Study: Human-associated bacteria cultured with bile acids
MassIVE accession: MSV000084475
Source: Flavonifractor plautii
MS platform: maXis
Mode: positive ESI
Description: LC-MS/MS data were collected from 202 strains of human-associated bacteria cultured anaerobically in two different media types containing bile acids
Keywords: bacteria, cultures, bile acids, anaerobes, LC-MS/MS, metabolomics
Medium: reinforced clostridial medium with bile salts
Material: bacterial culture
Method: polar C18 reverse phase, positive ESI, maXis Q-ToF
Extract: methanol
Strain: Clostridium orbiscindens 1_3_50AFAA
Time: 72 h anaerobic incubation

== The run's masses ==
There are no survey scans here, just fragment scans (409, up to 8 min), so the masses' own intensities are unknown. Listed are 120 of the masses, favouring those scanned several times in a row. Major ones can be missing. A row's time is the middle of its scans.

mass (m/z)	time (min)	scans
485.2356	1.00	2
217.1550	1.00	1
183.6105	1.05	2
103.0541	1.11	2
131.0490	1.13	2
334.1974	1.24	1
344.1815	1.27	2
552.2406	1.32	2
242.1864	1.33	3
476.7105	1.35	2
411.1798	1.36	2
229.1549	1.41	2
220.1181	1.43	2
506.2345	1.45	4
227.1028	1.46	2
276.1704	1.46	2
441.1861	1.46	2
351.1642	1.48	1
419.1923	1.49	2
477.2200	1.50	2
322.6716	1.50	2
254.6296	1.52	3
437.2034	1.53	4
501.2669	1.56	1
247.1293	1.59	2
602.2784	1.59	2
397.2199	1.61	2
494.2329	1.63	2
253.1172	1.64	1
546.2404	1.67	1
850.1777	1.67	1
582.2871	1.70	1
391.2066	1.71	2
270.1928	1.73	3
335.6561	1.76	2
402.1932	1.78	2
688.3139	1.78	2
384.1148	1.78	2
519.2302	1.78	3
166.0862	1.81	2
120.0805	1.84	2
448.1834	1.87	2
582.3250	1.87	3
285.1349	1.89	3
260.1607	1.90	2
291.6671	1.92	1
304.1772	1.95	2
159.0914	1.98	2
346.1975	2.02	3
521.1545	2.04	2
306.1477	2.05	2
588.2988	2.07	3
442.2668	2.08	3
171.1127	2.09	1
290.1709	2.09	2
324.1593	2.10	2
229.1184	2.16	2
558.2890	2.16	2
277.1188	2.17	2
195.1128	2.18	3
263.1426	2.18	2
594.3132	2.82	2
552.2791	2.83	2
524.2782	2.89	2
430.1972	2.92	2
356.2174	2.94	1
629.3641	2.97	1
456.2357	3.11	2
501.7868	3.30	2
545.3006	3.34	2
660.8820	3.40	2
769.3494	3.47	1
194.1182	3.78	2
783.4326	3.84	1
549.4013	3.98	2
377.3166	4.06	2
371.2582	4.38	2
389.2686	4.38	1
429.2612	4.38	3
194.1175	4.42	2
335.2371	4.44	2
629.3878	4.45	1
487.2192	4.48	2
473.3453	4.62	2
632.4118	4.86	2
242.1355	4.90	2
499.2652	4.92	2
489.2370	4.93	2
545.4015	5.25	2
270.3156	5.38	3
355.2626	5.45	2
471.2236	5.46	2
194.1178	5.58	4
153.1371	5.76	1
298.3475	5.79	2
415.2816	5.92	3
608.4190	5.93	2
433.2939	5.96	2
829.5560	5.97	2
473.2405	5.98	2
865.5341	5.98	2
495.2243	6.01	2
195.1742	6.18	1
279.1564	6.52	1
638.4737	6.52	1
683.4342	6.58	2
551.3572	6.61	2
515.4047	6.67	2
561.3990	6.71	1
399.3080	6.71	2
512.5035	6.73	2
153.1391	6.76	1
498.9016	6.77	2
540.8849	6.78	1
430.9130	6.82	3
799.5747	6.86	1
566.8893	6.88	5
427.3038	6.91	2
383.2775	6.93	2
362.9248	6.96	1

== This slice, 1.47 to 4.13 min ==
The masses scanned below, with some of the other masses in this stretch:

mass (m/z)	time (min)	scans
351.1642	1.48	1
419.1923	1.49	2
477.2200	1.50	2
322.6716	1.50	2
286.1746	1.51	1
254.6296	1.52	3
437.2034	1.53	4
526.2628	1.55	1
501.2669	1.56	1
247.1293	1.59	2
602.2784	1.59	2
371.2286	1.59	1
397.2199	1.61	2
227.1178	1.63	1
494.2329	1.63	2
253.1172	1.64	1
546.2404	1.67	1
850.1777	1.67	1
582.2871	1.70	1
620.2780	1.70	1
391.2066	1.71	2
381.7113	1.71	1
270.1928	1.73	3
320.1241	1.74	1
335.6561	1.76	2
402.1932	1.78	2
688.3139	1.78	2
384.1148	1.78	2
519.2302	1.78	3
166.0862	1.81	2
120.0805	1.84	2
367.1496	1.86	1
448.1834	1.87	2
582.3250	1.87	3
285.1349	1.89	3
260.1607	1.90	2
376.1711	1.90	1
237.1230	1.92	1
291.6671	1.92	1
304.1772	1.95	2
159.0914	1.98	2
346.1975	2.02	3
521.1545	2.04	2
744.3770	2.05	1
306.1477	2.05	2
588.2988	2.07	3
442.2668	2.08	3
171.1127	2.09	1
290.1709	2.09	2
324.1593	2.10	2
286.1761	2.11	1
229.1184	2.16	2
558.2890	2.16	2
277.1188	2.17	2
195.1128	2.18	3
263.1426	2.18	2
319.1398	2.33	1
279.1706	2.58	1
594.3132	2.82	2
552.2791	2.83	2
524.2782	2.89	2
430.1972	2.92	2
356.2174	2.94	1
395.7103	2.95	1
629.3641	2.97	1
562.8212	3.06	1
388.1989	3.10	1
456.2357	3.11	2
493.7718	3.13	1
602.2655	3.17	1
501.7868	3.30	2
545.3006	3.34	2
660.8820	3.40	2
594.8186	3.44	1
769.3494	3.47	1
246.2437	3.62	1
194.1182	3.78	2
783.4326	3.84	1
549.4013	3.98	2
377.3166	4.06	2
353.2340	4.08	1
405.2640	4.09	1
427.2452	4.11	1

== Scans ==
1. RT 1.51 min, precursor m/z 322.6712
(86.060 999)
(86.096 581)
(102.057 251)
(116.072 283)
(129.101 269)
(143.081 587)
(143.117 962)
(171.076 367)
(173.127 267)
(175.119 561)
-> Low-mass fragments fit 86.096 C5H12N+, 86.060 C4H8NO+. No formula scored well. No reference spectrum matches.

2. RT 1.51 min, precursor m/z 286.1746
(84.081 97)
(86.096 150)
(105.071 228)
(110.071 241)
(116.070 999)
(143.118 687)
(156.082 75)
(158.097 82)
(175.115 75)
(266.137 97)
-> Ion C13H24N3O4+, likely [M+H]+ of C13H23N3O4; structure open. A better scan would help confirm this.
Chance of each structure for C13H23N3O4 [M+H]+: CC(C)CC(N)C(=O)NCC(=O)N1CCCC1C(=O)O (12%); Ile-Gly-Pro, CCC(C)C(N)C(=O)NCC(=O)N1CCCC1C(=O)O (9%); Gly-Ile-Pro, CCC(C)C(NC(=O)CN)C(=O)N1CCCC1C(=O)O (9%); Gly-Leu-Pro, CC(C)CC(NC(=O)CN)C(=O)N1CCCC1C(=O)O (8%); Ala-Val-Pro, CC(N)C(=O)NC(C(=O)N1CCCC1C(=O)O)C(C)C (5%); not listed (57%)
Peaks: 158.097 C11H12N+; 143.118 C7H15N2O+; 116.070 C5H10NO2+; 110.071 C5H8N3+; 105.071 C8H9+; 86.096 C5H12N+; 84.081 C5H10N+

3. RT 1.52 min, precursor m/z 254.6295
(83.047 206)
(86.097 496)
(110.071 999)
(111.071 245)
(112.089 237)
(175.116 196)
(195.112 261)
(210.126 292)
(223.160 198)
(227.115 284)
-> No formula scored well. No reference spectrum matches.

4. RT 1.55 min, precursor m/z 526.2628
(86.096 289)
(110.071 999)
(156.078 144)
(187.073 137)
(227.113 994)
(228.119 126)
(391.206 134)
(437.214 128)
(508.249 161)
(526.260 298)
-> [M+H]+ of C22H35N7O8; a weak lead is CC(C)CC(NC(=O)CNC(=O)C(N)CCC(=O)O)C(=O)NC(Cc1cnc[nH]1)C(=O)NC(C)C(=O)O or something close to it. Class: Polypeptides.
Chance of each structure for C22H35N7O8 [M+H]+: CC(C)CC(NC(=O)CNC(=O)C(N)CCC(=O)O)C(=O)NC(Cc1cnc[nH]1)C(=O)NC(C)C(=O)O (13%); not listed (87%)
Peaks: 526.260 C22H36N7O8+ (precursor); 508.249 C22H34N7O7+ loss of H2O; 437.214 C19H29N6O6+ loss of C3H7NO2; 391.206 C17H31N2O8+; 187.073 C8H7N6+; 110.071 C5H8N3+; 86.096 C5H12N+

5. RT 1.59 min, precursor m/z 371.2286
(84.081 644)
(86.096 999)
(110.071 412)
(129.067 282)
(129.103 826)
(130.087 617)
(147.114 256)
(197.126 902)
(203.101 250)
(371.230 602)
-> Composition C17H31N4O5+; not identified further.

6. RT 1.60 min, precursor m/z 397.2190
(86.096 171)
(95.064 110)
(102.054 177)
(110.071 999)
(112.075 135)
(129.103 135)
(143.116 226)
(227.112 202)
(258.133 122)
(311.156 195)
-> Ion formula probably C17H29N6O5+. A better scan would help confirm this.
Peaks: 258.133 C12H20NO5+; 110.071 C5H8N3+; 86.096 C5H12N+

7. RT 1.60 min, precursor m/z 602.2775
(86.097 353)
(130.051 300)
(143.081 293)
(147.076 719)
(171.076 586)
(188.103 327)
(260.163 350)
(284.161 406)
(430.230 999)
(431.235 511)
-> Ion C24H40N7O11+, likely [M+H]+ of C24H39N7O11; structure open. Class: Carboxylic acids and derivatives. A better scan would help confirm this.
Peaks: 431.235 C15H35N4O10+; 260.163 C12H18N7+; 188.103 C7H14N3O3+; 171.076 C7H11N2O3+; 147.076 C5H11N2O3+; 143.081 C6H11N2O2+; 130.051 C5H8NO3+; 86.097 C5H12N+

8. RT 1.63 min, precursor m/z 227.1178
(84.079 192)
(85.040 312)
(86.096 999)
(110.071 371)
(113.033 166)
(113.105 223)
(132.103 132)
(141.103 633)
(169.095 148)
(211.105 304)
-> Low-mass fragments fit 132.103 C6H14NO2+, 86.096 C5H12N+, 85.040 C3H5N2O+. No formula scored well. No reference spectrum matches.

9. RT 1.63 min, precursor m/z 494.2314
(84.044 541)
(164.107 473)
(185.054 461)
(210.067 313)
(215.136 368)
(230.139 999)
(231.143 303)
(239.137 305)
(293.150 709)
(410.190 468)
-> Ion formula probably C20H36N3O11+. A better scan would help confirm this.
Peaks: 410.190 C19H28N3O7+; 230.139 C11H20NO4+; 164.107 C10H14NO+; 84.044 C4H6NO+

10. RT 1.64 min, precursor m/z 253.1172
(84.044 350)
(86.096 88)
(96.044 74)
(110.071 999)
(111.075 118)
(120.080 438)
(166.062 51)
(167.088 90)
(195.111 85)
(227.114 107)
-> Composition C12H17N2O4+; not identified further. A better scan would help confirm this. Much of the strong signal is not assigned to this ion.

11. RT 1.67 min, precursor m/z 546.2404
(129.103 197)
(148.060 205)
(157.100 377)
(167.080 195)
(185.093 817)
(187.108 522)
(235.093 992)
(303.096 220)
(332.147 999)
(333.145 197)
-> Ion formula probably C22H36N5O11+.
Peaks: 333.145 C17H21N2O5+; 303.096 C12H17NO8+•; 235.093 C8H15N2O6+; 187.108 C8H15N2O3+; 185.093 C8H13N2O3+; 167.080 C6H9N5O+•; 148.060 C5H10NO4+; 129.103 C6H13N2O+

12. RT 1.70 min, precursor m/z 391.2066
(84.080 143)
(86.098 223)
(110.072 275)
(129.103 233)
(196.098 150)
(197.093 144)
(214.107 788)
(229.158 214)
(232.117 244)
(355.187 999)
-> Ion C17H31N2O8+, likely [M+H]+ of C17H30N2O8; structure open. A better scan would help confirm this.
Peaks: 355.187 C17H27N2O6+ loss of 2 H2O; 232.117 C10H18NO5+; 229.158 C16H21O+; 214.107 C10H16NO4+; 197.093 C9H13N2O3+; 196.098 C10H14NO3+; 129.103 C6H13N2O+; 84.080 C5H10N+

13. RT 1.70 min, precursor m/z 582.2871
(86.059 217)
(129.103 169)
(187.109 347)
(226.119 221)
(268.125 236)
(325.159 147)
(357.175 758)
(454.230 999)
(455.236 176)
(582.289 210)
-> Ion formula probably C25H40N7O9+. A better scan would help confirm this.
Peaks: 582.289 C25H40N7O9+ (precursor); 454.230 C20H32N5O7+; 268.125 C7H18N5O6+; 226.119 C10H16N3O3+; 86.059 C4H8NO+

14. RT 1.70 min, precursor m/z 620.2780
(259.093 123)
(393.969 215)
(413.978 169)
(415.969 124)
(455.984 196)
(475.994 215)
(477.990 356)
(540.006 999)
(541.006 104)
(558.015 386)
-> Composition C25H42N5O13+; not identified further. A better scan would help confirm this. Much of the strong signal is not assigned to this ion.

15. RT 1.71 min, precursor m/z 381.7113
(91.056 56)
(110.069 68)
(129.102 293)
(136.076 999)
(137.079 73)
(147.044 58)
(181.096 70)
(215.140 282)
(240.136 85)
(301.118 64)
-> Low-mass fragments fit 136.076 C8H10NO+. No formula scored well. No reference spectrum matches.

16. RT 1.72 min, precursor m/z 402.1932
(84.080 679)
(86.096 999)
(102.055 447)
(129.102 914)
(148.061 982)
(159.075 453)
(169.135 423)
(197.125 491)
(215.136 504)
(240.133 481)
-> Low-mass fragments fit 102.055 C4H8NO2+, 86.096 C5H12N+, 84.080 C5H10N+. No formula scored well. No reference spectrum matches.

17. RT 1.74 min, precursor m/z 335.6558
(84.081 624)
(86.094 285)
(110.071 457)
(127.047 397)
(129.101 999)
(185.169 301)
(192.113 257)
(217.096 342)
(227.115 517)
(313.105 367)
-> Low-mass fragments fit 110.071 C5H8N3+, 84.081 C5H10N+. No formula scored well. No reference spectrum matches.

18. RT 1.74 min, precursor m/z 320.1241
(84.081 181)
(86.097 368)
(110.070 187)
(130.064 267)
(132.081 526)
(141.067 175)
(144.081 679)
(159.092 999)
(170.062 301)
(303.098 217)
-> Likely Tryptophyl-Aspartate, NC(Cc1c[nH]c2ccccc12)C(=O)NC(CC(=O)O)C(=O)O or a close isomer (C15H17N3O5, [M+H]+). Class: Carboxylic acids and derivatives.
Peaks: 303.098 C15H15N2O5+ loss of NH3; 159.092 C10H11N2+; 144.081 C10H10N+; 132.081 C9H10N+; 86.097 C5H12N+; 84.081 C5H10N+

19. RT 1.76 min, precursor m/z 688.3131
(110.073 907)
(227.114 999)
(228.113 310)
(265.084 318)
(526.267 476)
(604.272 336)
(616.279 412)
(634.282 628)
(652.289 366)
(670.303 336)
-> Ion formula probably C40H42N5O6+.
Peaks: 670.303 C40H40N5O5+ loss of H2O; 652.289 C40H38N5O4+ loss of 2 H2O; 634.282 C40H36N5O3+ loss of 3 H2O; 616.279 C38H38N3O5+ loss of C2H4N2O; 265.084 C15H11N3O2+•; 228.113 C13H14N3O+; 227.114 C9H15N4O3+

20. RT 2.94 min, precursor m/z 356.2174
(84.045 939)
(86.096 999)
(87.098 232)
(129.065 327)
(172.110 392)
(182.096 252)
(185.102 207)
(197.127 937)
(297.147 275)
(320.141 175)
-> Ion formula probably C17H30N3O5+.

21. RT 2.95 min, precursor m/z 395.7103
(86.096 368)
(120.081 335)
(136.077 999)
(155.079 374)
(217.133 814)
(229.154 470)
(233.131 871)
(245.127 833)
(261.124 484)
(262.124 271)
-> Low-mass fragments fit 120.081 C8H10N+, 86.096 C5H12N+. No formula scored well. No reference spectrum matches.

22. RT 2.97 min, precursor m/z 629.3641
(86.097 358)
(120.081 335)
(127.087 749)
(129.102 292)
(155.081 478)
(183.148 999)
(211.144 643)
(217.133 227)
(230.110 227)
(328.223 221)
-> Ion formula probably C32H49N6O7+. A better scan would help confirm this.
Chance of each structure for C32H48N6O7 [M+H]+: CCC(C)C(NC(=O)C1CCCN1C(=O)C(Cc1ccccc1)NC(=O)C1CCCN1C(=O)CN)C(=O)NC(C(=O)O)C(C)C (16%); not listed (84%)
Peaks: 328.223 C16H30N3O4+; 217.133 C13H17N2O+; 211.144 C11H19N2O2+; 155.081 C7H11N2O2+; 129.102 C6H13N2O+; 127.087 C6H11N2O+; 120.081 C8H10N+; 86.097 C5H12N+

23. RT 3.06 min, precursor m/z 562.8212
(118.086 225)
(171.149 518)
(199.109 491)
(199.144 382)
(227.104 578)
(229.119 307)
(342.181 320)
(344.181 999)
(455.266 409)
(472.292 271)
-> Low-mass fragments fit 171.149 C9H19N2O+, 118.086 C5H12NO2+. No formula scored well. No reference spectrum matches.

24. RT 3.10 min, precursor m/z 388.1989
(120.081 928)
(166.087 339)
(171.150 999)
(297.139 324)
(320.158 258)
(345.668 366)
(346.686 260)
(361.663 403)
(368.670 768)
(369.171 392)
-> Low-mass fragments fit 171.150 C9H19N2O+, 120.081 C8H10N+. No formula scored well. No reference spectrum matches.

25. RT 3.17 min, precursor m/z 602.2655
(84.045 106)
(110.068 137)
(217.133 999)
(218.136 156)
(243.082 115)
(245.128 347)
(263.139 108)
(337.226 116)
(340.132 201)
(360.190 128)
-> Ion C29H40N5O7S+, likely [M+H]+ of C29H39N5O7S; structure open. A better scan would help confirm this.
Chance of each structure for C29H39N5O7S [M+H]+: CSCCC(NC(=O)C1CCC(=O)N1)C(=O)N1CCCC1C(=O)NC(Cc1ccccc1)C(=O)N1CCCC1C(=O)O (in silico) (18%); not listed (82%)
Peaks: 340.132 C15H22N3O4S+; 263.139 C14H19N2O3+; 245.128 C14H17N2O2+; 243.082 C18H11O+; 217.133 C13H17N2O+; 84.045 C4H6NO+

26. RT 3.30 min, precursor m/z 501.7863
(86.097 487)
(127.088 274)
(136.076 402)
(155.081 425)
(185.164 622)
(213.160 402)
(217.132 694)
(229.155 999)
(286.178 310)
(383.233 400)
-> Low-mass fragments fit 136.076 C8H10NO+, 86.097 C5H12N+. No formula scored well. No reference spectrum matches.

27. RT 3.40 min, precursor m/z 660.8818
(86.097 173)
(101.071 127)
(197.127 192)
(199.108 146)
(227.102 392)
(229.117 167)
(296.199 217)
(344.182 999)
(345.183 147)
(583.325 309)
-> Low-mass fragments fit 101.071 C4H9N2O+, 86.097 C5H12N+. No formula scored well. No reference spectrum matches.

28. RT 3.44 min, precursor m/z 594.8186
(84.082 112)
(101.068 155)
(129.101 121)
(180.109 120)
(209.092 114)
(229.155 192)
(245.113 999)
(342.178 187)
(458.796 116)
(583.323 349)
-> No formula scored well. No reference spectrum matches.

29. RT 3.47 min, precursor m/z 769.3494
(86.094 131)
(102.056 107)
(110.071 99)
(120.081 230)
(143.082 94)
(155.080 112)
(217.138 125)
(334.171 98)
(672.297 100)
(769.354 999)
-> Ion formula probably C39H50N6NaO9+. Another ion of the same compound would help confirm this.
Peaks: 769.354 C39H50N6NaO9+ (precursor); 672.297 C34H43N5NaO8+ loss of C5H7NO; 155.080 C5H12N2NaO2+; 120.081 C8H10N+; 110.071 C5H8N3+; 102.056 C4H8NO2+

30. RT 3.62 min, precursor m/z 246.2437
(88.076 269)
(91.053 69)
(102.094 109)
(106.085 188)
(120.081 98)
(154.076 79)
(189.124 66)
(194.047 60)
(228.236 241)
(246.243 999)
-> Ion formula probably C14H32NO2+.

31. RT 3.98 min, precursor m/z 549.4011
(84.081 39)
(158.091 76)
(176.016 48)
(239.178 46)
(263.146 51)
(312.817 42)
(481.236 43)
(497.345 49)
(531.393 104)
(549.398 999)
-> Composition C30H53N4O5+; not identified further. A better scan would help confirm this.

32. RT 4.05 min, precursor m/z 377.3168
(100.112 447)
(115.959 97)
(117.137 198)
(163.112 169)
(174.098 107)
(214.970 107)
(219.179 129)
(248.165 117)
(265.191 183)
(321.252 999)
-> Ion C23H41N2O2+, likely [M+H]+ of C23H40N2O2; structure open.
Chance of each structure for C23H40N2O2 [M+H]+: CC(C)(C)c1cc(CCC(=O)NCCCCCCN)cc(C(C)(C)C)c1O (39%); not listed (61%)
Peaks: 321.252 C19H33N2O2+ loss of C4H8; 265.191 C15H25N2O2+; 248.165 C15H22NO2+; 163.112 C11H15O+; 100.112 C6H14N+

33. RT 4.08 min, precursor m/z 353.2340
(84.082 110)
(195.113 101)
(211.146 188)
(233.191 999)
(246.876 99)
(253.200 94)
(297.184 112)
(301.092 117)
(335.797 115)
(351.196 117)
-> Low-mass fragments fit 84.082 C5H10N+. No formula scored well. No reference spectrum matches.

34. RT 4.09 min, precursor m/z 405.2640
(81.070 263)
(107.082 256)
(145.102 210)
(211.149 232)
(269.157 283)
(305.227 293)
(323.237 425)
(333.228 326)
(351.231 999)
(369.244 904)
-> Ion C24H37O5+, likely [M+H]+ of C24H36O5; structure open.

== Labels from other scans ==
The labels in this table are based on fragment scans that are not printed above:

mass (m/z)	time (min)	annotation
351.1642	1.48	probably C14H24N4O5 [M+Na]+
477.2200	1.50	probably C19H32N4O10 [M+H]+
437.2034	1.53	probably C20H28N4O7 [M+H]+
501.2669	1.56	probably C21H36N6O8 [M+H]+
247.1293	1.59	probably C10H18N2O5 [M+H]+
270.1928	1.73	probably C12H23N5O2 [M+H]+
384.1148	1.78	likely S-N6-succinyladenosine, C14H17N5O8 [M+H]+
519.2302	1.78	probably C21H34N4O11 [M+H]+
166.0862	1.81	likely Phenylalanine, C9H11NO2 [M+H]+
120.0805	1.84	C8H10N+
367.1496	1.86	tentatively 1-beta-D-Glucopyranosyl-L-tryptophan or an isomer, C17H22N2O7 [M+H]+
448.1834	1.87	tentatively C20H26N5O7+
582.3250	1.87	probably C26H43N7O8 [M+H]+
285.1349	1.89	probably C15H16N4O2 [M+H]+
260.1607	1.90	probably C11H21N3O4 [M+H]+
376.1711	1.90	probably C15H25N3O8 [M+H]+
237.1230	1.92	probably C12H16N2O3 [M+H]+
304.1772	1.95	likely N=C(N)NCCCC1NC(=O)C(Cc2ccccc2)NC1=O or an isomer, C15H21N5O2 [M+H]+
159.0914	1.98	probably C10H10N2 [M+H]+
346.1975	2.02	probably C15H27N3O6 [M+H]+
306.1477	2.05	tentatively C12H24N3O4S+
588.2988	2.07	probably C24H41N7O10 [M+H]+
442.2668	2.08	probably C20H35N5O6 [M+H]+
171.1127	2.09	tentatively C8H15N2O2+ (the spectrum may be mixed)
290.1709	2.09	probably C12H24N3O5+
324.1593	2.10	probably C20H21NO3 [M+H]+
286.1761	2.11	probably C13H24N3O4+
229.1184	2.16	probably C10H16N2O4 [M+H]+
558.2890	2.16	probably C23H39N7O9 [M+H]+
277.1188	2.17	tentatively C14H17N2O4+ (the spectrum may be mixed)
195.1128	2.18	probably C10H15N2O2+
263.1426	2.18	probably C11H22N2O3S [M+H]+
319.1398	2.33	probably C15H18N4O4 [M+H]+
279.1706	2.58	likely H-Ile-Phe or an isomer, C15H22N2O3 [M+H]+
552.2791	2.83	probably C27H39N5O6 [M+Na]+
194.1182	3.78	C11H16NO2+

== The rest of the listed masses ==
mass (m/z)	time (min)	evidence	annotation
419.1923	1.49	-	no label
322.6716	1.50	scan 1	no label
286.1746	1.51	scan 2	probably C13H23N3O4 [M+H]+
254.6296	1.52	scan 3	no label
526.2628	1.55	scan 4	tentatively CC(C)CC(NC(=O)CNC(=O)C(N)CCC(=O)O)C(=O)NC(Cc1cnc[nH]1)C(=O)NC(C)C(=O)O or an isomer, C22H35N7O8 [M+H]+
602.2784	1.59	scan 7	probably C24H39N7O11 [M+H]+
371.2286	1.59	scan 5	probably C17H31N4O5+
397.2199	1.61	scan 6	tentatively C17H29N6O5+
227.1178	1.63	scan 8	no label
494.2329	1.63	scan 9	tentatively C20H36N3O11+
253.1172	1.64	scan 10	probably C12H17N2O4+ (the spectrum may be mixed)
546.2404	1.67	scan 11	tentatively C22H36N5O11+
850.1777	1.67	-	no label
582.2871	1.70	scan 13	tentatively C25H40N7O9+
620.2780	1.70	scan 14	probably C25H42N5O13+ (the spectrum may be mixed)
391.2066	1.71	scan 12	probably C17H30N2O8 [M+H]+
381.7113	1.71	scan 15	no label
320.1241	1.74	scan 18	likely Tryptophyl-Aspartate or an isomer, C15H17N3O5 [M+H]+
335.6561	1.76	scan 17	no label
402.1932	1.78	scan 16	no label
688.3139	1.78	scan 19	tentatively C40H42N5O6+
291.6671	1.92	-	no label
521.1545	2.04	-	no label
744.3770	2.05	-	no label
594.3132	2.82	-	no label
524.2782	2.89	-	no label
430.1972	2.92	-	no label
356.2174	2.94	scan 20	tentatively C17H30N3O5+
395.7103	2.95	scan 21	no label
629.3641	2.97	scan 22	tentatively C32H49N6O7+
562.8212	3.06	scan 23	no label
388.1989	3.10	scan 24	no label
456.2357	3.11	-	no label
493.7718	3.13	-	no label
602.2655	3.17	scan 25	probably C29H39N5O7S [M+H]+
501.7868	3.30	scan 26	no label
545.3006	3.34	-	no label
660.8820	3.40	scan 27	no label
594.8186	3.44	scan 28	no label
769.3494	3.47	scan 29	tentatively C39H50N6NaO9+
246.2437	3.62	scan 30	tentatively C14H32NO2+
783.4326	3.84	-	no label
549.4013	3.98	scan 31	probably C30H53N4O5+
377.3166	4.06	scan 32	probably C23H40N2O2 [M+H]+
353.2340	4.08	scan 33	no label
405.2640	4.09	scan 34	probably C24H36O5 [M+H]+
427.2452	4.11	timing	probably [M+Na]+ of the molecule that gives 405.2640 (C24H36O5)

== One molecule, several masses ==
- At 4.09 min, 2 masses probably come from one molecule, C24H36O5: 405.2640 [M+H]+ and 427.2452 [M+Na]+.